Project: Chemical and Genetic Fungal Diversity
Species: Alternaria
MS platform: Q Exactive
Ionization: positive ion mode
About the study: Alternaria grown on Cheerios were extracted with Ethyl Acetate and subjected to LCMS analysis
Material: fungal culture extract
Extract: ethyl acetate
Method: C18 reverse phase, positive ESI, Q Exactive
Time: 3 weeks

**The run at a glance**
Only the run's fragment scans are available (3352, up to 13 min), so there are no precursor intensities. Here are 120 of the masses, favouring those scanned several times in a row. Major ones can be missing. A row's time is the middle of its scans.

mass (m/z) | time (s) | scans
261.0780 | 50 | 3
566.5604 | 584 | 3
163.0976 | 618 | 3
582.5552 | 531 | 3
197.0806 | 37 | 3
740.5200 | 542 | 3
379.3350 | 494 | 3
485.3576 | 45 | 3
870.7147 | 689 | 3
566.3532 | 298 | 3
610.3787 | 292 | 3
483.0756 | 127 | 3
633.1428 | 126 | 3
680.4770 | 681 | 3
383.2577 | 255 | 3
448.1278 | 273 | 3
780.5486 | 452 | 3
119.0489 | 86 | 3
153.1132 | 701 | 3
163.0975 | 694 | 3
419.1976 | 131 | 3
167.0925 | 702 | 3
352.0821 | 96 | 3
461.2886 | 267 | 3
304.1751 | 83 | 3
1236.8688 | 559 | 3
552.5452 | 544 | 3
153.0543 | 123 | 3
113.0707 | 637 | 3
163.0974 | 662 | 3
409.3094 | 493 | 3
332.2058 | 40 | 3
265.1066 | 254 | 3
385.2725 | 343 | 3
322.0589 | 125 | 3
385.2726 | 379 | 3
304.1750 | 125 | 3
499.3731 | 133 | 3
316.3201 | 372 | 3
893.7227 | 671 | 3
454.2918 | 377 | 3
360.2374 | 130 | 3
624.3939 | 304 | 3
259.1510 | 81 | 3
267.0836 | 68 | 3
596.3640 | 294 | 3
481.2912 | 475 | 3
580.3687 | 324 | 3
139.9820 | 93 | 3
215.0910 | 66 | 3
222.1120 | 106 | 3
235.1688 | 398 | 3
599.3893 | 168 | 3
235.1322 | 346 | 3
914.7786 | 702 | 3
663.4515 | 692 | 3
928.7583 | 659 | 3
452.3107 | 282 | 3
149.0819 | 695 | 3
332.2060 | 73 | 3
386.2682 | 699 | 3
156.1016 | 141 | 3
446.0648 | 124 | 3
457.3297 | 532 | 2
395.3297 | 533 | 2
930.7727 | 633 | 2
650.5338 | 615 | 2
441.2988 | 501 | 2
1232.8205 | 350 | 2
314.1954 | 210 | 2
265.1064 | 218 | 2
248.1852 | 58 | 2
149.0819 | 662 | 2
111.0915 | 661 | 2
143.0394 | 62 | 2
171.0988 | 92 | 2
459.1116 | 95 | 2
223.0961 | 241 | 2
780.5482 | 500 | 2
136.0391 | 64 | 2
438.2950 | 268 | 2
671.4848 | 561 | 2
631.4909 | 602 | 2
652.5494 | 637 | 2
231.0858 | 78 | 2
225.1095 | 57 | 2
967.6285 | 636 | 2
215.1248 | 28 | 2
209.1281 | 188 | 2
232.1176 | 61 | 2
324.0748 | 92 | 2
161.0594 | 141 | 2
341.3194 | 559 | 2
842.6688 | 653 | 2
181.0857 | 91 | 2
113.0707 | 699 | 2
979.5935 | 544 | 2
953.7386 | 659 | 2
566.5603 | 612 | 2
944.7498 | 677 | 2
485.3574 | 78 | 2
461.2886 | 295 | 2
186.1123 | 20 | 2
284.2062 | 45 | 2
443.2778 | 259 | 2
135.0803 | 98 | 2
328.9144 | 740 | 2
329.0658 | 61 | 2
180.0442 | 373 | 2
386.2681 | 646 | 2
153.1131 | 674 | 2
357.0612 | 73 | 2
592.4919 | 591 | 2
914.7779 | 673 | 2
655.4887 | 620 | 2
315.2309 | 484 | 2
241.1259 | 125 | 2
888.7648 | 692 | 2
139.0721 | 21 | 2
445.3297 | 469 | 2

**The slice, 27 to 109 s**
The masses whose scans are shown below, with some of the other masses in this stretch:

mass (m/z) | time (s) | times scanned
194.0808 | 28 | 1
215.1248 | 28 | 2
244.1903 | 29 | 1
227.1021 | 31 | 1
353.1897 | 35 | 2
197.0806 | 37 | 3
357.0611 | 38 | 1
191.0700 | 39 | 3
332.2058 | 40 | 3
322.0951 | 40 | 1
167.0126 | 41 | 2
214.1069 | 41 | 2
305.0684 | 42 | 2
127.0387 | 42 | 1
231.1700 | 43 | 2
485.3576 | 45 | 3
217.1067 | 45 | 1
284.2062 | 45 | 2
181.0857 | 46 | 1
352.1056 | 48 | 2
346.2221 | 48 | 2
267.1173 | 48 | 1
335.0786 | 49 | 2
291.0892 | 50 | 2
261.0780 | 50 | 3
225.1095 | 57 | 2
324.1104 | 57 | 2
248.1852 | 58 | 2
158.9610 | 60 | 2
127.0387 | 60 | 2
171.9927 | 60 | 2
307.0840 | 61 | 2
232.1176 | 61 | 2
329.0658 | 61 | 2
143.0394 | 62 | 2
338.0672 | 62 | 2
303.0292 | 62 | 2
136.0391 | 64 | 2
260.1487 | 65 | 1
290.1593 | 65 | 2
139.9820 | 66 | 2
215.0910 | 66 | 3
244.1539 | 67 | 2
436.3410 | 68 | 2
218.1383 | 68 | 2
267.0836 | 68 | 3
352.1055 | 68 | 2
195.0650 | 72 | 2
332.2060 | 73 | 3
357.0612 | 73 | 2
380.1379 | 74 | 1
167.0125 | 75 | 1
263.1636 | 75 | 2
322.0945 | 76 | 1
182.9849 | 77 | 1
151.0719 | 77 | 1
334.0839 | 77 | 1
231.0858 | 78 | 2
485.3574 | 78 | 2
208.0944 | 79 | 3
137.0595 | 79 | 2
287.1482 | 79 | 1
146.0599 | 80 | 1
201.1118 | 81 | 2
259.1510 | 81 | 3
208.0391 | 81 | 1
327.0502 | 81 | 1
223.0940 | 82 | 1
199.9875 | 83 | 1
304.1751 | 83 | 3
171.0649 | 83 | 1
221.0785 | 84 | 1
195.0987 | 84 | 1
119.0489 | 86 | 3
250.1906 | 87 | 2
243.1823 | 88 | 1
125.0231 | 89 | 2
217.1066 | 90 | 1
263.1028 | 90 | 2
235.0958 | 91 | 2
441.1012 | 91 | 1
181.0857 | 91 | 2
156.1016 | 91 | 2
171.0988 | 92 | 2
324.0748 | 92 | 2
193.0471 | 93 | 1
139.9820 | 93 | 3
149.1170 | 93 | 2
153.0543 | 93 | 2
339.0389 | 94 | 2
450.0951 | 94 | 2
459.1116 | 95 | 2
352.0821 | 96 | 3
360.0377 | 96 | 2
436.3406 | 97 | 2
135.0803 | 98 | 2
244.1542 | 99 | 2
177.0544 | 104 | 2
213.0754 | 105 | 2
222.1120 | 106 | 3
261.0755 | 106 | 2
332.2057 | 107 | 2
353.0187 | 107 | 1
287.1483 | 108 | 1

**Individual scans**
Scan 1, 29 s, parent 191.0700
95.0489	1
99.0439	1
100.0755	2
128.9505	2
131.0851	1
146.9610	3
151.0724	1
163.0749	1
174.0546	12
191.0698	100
Best ion formula, uncertain: C11H11O3+. This scan alone may not settle the call.

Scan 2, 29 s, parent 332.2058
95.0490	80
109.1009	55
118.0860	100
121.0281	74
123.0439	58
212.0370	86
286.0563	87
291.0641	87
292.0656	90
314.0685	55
Best ion formula, uncertain: C16H30NO6+. (p = 0.61).
Annotated peaks: 123.0439 C7H7O2+; 121.0281 C7H5O2+; 118.0860 C5H12NO2+; 109.1009 C8H13+; 95.0490 C6H7O+

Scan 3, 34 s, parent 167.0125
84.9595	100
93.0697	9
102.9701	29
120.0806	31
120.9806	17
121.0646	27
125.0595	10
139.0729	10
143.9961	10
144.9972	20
Likely calcium adduct ion: CaC5H7N2O2+. This scan alone may not settle the call. (p = 0.84)

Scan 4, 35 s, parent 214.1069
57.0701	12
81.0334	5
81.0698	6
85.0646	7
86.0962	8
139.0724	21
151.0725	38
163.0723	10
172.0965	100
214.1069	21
Ion C10H16NO4+, likely [M+H]+ of C10H15NO4; structure open. (p = 0.85).
Annotated peaks: 214.1069 precursor; 172.0965 C8H14NO3+ loss of C2H2O; 86.0962 C5H12N+ loss of C5H4O4; 85.0646 C5H9O+ loss of C5H7NO3; 81.0698 C6H9+ loss of C4H7NO4; 81.0334 C5H5O+ loss of C5H11NO3; 57.0701 C4H9+ loss of C6H7NO4

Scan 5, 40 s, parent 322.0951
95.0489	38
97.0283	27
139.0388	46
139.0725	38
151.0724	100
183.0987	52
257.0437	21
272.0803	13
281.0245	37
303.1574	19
Best ion formula, uncertain: C12H20NO7S+. This scan alone may not settle the call. Some main peaks are unassigned, so the spectrum may be mixed.

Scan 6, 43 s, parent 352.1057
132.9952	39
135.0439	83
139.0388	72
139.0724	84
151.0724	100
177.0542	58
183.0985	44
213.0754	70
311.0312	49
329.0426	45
Likely calcium adduct ion: CaC15H22NO6+. (p = 0.51)

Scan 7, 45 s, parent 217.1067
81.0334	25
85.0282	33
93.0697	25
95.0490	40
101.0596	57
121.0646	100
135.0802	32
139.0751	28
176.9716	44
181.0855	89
Ion formula C10H17O5+; adduct and structure open. (p = 0.99).
Annotated peaks: 181.0855 C10H13O3+ loss of 2 H2O; 139.0751 C8H11O2+ loss of C2H6O3; 135.0802 C9H11O+; 121.0646 C8H9O+; 101.0596 C5H9O2+ loss of C5H8O3; 95.0490 C6H7O+ loss of C4H10O4; 93.0697 C7H9+ loss of C3H8O5; 85.0282 C4H5O2+ loss of C6H12O3; 81.0334 C5H5O+ loss of C5H12O4

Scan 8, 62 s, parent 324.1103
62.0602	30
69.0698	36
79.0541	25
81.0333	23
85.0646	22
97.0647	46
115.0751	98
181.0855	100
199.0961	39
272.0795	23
The ion is best explained as C12H22NO7S+.
Annotated peaks: 272.0795 C8H18NO7S+ loss of C4H4; 199.0961 C10H15O4+ loss of C2H7NO3S; 181.0855 C10H13O3+; 115.0751 C6H11O2+; 97.0647 C6H9O+; 85.0646 C5H9O+; 81.0333 C5H5O+; 79.0541 C6H7+; 69.0698 C5H9+; 62.0602 C2H8NO+

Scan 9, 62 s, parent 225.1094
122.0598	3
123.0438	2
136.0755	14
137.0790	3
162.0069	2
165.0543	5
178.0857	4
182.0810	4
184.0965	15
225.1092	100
Ion C10H18NaO4+, likely [M+Na]+ of C10H18O4; structure open.

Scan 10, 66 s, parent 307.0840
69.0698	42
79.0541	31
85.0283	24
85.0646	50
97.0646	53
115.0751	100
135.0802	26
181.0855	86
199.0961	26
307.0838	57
Best ion formula, uncertain: C12H19O7S+. This ion alone may not settle the call. (p = 0.85).
Annotated peaks: 307.0838 precursor; 199.0961 C10H15O4+ loss of C2H4O3S; 181.0855 C10H13O3+ loss of C2H6O4S; 135.0802 C9H11O+ loss of C3H8O6S; 115.0751 C6H11O2+ loss of C6H8O5S; 97.0646 C6H9O+; 85.0646 C5H9O+; 85.0283 C4H5O2+; 79.0541 C6H7+; 69.0698 C5H9+

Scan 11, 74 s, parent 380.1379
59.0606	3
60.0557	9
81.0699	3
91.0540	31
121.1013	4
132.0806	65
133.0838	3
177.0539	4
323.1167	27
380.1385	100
[M+H]+ of C24H17N3O2, probably Benzomalvin B, CN1C(=O)c2ccccc2-n2c(nc3ccccc3c2=O)C1=Cc1ccccc1. (p = 0.71). Class: Pyrimidodiazepines.
Annotated peaks: 380.1385 precursor; 323.1167 C22H15N2O+ loss of C2H3NO; 132.0806 C9H10N+; 91.0540 C7H7+ benzyl/tropylium; 81.0699 C6H9+; 59.0606 C2H7N2+
Structure candidates for C24H17N3O2 [M+H]+, most likely first: Benzomalvin B, CN1C(=O)c2ccccc2-n2c(nc3ccccc3c2=O)C1=Cc1ccccc1, p=0.71; not listed, p=0.29

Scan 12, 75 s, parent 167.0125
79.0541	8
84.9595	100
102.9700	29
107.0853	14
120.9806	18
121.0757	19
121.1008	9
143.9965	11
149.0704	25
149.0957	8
Reads as inorganic or metal-containing ion. This scan alone may not settle the call. (p = 0.78)

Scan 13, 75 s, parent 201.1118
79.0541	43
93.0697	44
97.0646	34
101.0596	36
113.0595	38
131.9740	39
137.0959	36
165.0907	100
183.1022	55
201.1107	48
Ion C10H17O4+, likely [M+H]+ of C10H16O4; structure open. (p = 0.83).
Annotated peaks: 201.1107 precursor; 165.0907 C10H13O2+ loss of 2 H2O; 137.0959 C9H13O+ loss of CH2O2 + H2O; 113.0595 C6H9O2+ loss of C4H8O2; 101.0596 C5H9O2+ loss of C5H8O2; 97.0646 C6H9O+ loss of C4H8O3; 93.0697 C7H9+ loss of C3H8O4; 79.0541 C6H7+ loss of C4H10O4

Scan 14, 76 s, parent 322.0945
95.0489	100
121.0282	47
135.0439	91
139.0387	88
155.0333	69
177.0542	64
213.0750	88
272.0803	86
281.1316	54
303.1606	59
Tentative formulas, best first: C12H20NO7S+ 0.79. If C12H20NO7S+: assigned product ions: 272.0803 C8H18NO7S+, 213.0750 C10H13O5+, 177.0542 C10H9O3+, 155.0333 C7H7O4+, 139.0387 C7H7O3+, 135.0439 C8H7O2+, 121.0282 C7H5O2+, 95.0489 C6H7O+.

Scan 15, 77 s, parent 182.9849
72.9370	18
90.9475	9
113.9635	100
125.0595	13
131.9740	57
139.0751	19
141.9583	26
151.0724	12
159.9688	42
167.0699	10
Likely iron adduct ion: FeC5H7N2O2+. This scan alone may not settle the call. (p = 0.92)

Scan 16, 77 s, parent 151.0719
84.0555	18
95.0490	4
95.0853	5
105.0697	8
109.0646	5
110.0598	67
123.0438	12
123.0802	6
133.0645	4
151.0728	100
Low-mass fragments fit 110.0598 C6H8NO+, 109.0646 C7H9O+, 95.0853 C7H11+, 95.0490 C6H7O+, 84.0555 C3H6N3+.

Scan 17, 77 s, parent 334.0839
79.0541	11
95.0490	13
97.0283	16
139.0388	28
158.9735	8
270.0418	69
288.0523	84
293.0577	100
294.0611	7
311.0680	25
Low-mass fragments fit 139.0388 C7H7O3+, 97.0283 C5H5O2+, 95.0490 C6H7O+, 79.0541 C6H7+.

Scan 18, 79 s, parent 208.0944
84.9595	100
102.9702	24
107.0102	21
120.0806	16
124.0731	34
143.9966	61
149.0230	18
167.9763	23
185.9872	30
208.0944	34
Best ion formula, uncertain: C9H15NNaO3+. The call may need more than this one scan. Some main peaks are unassigned, so the spectrum may be mixed.

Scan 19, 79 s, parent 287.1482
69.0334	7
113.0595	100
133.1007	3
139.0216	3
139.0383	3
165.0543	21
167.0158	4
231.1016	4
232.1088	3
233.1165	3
Tentatively C=C(C)C(=O)OCCOCCOCCOC(=O)C(=C)C (C14H22O6, [M+H]+). (p = 0.67). Class: Carboxylic acids and derivatives.
Annotated peaks: 113.0595 C6H9O2+ loss of C8H14O4; 69.0334 C4H5O+
Structure candidates for C14H22O6 [M+H]+, most likely first: C=C(C)C(=O)OCCOCCOCCOC(=O)C(=C)C, p=0.67; not listed, p=0.33

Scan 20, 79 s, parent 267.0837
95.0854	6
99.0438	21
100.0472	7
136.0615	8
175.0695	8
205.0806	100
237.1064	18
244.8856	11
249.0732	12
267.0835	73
Ion C11H16NaO6+, likely [M+Na]+ of C11H16O6; structure open. Some main peaks are unassigned, so the spectrum may be mixed.

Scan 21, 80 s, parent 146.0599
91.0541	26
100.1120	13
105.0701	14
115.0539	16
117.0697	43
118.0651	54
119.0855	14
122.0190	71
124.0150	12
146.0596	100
Best ion formula, uncertain: C9H8NO+.

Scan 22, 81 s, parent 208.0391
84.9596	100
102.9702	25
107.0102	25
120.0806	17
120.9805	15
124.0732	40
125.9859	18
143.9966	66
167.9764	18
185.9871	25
Reads as inorganic or metal-containing ion. This scan alone may not settle the call. (p = 0.78)

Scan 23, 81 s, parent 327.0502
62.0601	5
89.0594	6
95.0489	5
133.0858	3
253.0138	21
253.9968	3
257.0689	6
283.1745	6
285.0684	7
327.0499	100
Low-mass fragments fit 133.0858 C6H13O3+, 95.0489 C6H7O+, 89.0594 C4H9O2+, 62.0601 C2H8NO+. Possible markers: 89.0594 (polyethylene glycol unit).

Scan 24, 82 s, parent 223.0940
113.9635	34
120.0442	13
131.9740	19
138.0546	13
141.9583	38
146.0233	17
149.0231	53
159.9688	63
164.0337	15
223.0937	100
No confident match or formula.

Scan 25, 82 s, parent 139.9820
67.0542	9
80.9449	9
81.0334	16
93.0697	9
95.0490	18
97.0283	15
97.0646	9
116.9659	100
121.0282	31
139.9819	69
Unknown.

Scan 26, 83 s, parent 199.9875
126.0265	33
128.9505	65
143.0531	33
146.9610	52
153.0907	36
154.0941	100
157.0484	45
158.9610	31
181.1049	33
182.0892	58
Likely iron adduct ion: FeC5H8N2O3+. This scan alone may not settle the call. (p = 0.92)

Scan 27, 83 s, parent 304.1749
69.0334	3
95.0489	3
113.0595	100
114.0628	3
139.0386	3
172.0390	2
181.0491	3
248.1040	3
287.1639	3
Comes out with scan 19, and together they fit one molecule, C14H22O6, as [M+H]+ there and [M+NH4]+ here. So this ion is probably C14H26NO6+.
Annotated peaks: 113.0595 C6H9O2+ loss of C8H17NO4
Structure candidates for C14H22O6 [M+NH4]+, most likely first: C=C(C)C(=O)OCCOCCOCCOC(=O)C(=C)C, p=0.61; not listed, p=0.39

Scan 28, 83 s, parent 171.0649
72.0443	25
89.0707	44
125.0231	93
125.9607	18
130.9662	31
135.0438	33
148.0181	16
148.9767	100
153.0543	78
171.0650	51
Ion C8H11O4+, likely [M+H]+ of C8H10O4; structure open. (p = 0.93).
Annotated peaks: 171.0650 precursor; 153.0543 C8H9O3+ loss of H2O; 135.0438 C8H7O2+ loss of 2 H2O; 125.0231 C6H5O3+ loss of C2H6O

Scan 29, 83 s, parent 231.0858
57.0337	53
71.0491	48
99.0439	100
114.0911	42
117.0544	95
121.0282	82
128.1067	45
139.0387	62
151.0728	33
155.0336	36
Losses from the precursor: C5H8O4 to 99.0439. Low-mass fragments fit 155.0336 C7H7O4+, 139.0387 C7H7O3+, 117.0544 C5H9O3+, 99.0439 C5H7O2+, 71.0491 C4H7O+, 57.0337 C3H5O+.

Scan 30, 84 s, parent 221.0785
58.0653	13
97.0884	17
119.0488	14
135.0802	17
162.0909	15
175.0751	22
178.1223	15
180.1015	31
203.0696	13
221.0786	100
Low-mass fragments fit 135.0802 C9H11O+, 58.0653 C3H8N+.

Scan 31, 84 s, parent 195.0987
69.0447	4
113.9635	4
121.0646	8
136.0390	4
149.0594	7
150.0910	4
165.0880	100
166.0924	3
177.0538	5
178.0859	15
Losses from the precursor: CH2O to 165.0880. Low-mass fragments fit 121.0646 C8H9O+.

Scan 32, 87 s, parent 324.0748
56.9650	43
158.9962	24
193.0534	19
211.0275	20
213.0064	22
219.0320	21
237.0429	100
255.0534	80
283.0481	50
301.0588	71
Reads as metal adduct ion. (p = 0.71)

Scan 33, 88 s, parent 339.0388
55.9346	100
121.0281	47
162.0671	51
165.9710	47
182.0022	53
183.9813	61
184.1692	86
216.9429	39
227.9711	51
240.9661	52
Likely iron adduct ion: FeC13H17NO6+. (p = 0.80)

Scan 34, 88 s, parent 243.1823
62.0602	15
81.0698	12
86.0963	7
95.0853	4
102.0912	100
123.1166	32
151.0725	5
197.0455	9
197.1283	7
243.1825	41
Low-mass fragments fit 123.1166 C9H15+, 102.0912 C5H12NO+, 86.0963 C5H12N+, 81.0698 C6H9+, 62.0602 C2H8NO+.

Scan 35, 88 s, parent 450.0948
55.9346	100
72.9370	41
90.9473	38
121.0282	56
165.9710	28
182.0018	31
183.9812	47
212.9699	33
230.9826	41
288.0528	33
Unassigned.

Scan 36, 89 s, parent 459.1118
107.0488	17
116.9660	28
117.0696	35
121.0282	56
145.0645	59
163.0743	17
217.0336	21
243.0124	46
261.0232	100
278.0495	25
Likely calcium adduct ion: CaC14H26N3O10Na+. (p = 0.61)

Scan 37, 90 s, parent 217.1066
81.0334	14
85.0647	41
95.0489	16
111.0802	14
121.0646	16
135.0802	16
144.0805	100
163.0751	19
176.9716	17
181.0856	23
Ion C10H17O5+, likely [M+H]+ of C10H16O5; structure open. This scan alone may not settle the call. (p = 0.77).
Annotated peaks: 181.0856 C10H13O3+ loss of 2 H2O; 163.0751 C10H11O2+ loss of 3 H2O; 135.0802 C9H11O+; 121.0646 C8H9O+; 111.0802 C7H11O+ loss of C3H6O4; 95.0489 C6H7O+ loss of C4H10O4; 85.0647 C5H9O+ loss of C5H8O4; 81.0334 C5H5O+ loss of C5H12O4

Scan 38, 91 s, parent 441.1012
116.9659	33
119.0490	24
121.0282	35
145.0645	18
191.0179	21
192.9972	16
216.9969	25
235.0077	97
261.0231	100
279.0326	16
Reads as metal adduct ion. (p = 0.51)

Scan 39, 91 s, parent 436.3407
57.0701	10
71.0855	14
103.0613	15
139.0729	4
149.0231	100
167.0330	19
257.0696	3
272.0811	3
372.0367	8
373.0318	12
[M+NH4]+ of C26H42O4; a weak lead is Diisononyl phthalate, CC(C)CCCCCCOC(=O)c1ccccc1C(=O)OCCCCCCC(C)C or something close to it. (p = 0.56). Class: Benzene and substituted derivatives. This scan alone may not settle the call.
Annotated peaks: 167.0330 C8H7O4+; 149.0231 C8H5O3+; 71.0855 C5H11+; 57.0701 C4H9+
Structure candidates for C26H42O4 [M+NH4]+, most likely first: Diisononyl phthalate, CC(C)CCCCCCOC(=O)c1ccccc1C(=O)OCCCCCCC(C)C, p=0.41; bis(3,5,5-trimethylhexyl) benzene-1,3-dicarboxylate, CC(CCOC(=O)c1cccc(C(=O)OCCC(C)CC(C)(C)C)c1)CC(C)(C)C, p=0.05; bis(7-methyloctyl) benzene-1,4-dicarboxylate, CC(C)CCCCCCOC(=O)c1ccc(C(=O)OCCCCCCC(C)C)cc1, p=0.04; bis(2-ethylheptyl) benzene-1,4-dicarboxylate, CCCCCC(CC)COC(=O)c1ccc(C(=O)OCC(CC)CCCCC)cc1, p=0.04; Dinonyl phthalate, CCCCCCCCCOC(=O)c1ccccc1C(=O)OCCCCCCCCC, p=0.04; not listed, p=0.42

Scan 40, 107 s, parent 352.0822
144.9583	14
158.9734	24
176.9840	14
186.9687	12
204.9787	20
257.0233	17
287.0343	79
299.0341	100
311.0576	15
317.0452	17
Ion C13H20Cl2N3O4+, likely [M+NH4]+ of C13H16Cl2N2O4; structure open. (p = 0.85).
Annotated peaks: 317.0452 C13H15Cl2N2O3+ loss of H2O + NH3; 299.0341 C13H13Cl2N2O2+ loss of 2 H2O + NH3; 287.0343 C12H13Cl2N2O2+; 257.0233 C11H11Cl2N2O+; 186.9687 C6H3Cl2N3+•
Structure candidates for C13H16Cl2N2O4 [M+NH4]+, most likely first: CC(=O)Nc1ccc(C(O)C(CO)NC(=O)C(Cl)Cl)cc1, p=0.47; not listed, p=0.53

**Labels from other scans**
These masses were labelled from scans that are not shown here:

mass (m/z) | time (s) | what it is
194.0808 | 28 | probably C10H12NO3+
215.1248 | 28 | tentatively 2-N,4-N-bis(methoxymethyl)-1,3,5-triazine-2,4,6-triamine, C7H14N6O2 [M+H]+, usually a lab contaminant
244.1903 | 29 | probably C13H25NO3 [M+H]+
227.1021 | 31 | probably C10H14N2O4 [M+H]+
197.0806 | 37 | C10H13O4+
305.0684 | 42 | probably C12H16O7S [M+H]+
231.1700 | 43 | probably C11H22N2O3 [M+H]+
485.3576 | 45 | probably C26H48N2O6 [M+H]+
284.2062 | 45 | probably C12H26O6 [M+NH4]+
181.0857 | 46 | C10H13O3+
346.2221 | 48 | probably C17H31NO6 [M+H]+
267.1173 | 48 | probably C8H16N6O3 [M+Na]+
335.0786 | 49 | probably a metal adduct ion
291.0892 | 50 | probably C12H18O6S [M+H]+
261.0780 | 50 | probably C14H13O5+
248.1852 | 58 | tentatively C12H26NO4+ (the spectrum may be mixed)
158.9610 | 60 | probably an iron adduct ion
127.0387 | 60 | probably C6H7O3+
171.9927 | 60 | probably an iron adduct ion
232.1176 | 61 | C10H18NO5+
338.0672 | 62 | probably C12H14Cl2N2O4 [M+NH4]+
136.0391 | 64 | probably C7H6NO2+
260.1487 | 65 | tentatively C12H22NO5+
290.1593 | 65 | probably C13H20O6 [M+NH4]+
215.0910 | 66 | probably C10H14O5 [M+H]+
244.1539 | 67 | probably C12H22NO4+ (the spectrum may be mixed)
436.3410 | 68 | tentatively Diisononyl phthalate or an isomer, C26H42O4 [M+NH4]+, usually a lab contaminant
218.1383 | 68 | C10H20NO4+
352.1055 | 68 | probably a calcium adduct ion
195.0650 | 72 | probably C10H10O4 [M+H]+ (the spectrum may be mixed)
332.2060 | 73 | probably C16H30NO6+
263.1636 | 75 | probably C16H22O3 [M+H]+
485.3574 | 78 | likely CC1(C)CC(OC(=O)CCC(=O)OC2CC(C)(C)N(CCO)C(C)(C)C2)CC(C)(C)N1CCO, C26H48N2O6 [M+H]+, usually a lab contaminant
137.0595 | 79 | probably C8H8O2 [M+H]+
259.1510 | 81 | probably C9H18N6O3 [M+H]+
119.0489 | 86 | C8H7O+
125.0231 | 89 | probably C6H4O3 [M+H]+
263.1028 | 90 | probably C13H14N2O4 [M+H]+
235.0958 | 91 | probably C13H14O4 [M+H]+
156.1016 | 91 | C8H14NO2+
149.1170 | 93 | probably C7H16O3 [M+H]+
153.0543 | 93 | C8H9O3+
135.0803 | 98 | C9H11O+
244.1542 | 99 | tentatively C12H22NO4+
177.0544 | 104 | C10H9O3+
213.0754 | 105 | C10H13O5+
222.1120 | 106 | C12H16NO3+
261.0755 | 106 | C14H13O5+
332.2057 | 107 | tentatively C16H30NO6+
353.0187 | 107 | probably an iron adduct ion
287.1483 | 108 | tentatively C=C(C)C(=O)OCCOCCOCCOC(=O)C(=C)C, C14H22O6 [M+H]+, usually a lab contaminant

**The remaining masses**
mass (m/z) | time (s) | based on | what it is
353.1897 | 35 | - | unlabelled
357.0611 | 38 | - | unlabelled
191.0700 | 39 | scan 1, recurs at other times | tentatively C11H11O3+ (perhaps background, or a peak's tail)
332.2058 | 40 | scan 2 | tentatively C16H30NO6+
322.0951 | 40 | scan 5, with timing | probably [M+NH4]+ of the molecule that gives 305.0684 (C12H16O7S)
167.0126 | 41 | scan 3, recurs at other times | probably a calcium adduct ion (perhaps background, or a peak's tail)
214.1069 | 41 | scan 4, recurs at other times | probably C10H15NO4 [M+H]+ (perhaps background, or a peak's tail)
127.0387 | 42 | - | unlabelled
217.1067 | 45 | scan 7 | C10H17O5+
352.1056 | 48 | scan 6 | probably a calcium adduct ion
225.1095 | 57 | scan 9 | probably C10H18O4 [M+Na]+
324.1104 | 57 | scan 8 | C12H22NO7S+
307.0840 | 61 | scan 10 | tentatively C12H19O7S+
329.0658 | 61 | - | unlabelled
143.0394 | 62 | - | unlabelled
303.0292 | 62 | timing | probably [M+H-H2O]+ of the molecule that gives 338.0672 (C12H14Cl2N2O4)
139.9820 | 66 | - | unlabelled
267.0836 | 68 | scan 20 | probably C11H16O6 [M+Na]+ (the spectrum may be mixed)
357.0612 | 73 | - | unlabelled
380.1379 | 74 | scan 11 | likely Benzomalvin B, C24H17N3O2 [M+H]+
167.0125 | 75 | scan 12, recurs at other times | probably an inorganic or metal-containing ion (perhaps background, or a peak's tail)
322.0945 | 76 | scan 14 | unlabelled
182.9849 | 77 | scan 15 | probably an iron adduct ion
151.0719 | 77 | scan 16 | unlabelled
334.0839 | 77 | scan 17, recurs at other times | unlabelled (perhaps background, or a peak's tail)
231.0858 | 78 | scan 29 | unlabelled
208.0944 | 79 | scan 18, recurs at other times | tentatively C9H15NNaO3+ (the spectrum may be mixed) (perhaps background, or a peak's tail)
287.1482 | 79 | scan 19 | tentatively C=C(C)C(=O)OCCOCCOCCOC(=O)C(=C)C, C14H22O6 [M+H]+, usually a lab contaminant
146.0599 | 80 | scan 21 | tentatively C9H8NO+
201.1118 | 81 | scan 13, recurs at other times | probably C10H16O4 [M+H]+ (perhaps background, or a peak's tail)
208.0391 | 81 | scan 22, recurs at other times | probably an inorganic or metal-containing ion (perhaps background, or a peak's tail)
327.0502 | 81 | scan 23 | unlabelled
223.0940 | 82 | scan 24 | unlabelled
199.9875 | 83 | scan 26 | probably an iron adduct ion
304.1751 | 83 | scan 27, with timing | probably [M+NH4]+ of the molecule that gives 287.1482 (tentatively C=C(C)C(=O)OCCOCCOCCOC(=O)C(=C)C), usually a lab contaminant
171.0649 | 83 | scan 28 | probably C8H10O4 [M+H]+
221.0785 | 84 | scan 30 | unlabelled
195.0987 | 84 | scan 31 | unlabelled
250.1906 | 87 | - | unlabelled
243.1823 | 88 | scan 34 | unlabelled
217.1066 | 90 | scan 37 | probably C10H16O5 [M+H]+
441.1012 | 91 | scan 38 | probably a metal adduct ion
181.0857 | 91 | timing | probably [M+H-2H2O]+ of the molecule that gives 217.1066 (C10H16O5)
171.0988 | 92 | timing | probably [M+Na]+ of the molecule that gives 149.1170 (C7H16O3)
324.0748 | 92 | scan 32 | probably a metal adduct ion
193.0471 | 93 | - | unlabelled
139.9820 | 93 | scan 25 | unlabelled
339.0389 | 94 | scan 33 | probably an iron adduct ion
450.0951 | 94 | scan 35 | unlabelled
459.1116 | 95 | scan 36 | probably a calcium adduct ion
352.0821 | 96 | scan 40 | probably C13H16Cl2N2O4 [M+NH4]+
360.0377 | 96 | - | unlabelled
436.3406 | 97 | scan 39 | tentatively Diisononyl phthalate or an isomer, C26H42O4 [M+NH4]+, usually a lab contaminant

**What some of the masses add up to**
- At 42 s, 2 masses probably come from one molecule, C12H16O7S: 305.0684 [M+H]+ and 322.0951 [M+NH4]+.
- At 62 s, 2 masses probably come from one molecule, C12H14Cl2N2O4: 338.0672 [M+NH4]+ and 303.0292 [M+H-H2O]+.
- At 79 s, 2 masses probably come from one molecule, tentatively C=C(C)C(=O)OCCOCCOCCOC(=O)C(=C)C (C14H22O6), usually a lab contaminant: 287.1482 [M+H]+ and 304.1751 [M+NH4]+.
- At 90 s, 2 masses probably come from one molecule, C10H16O5: 217.1066 [M+H]+ and 181.0857 [M+H-2H2O]+.
- At 93 s, 2 masses probably come from one molecule, C7H16O3: 149.1170 [M+H]+ and 171.0988 [M+Na]+.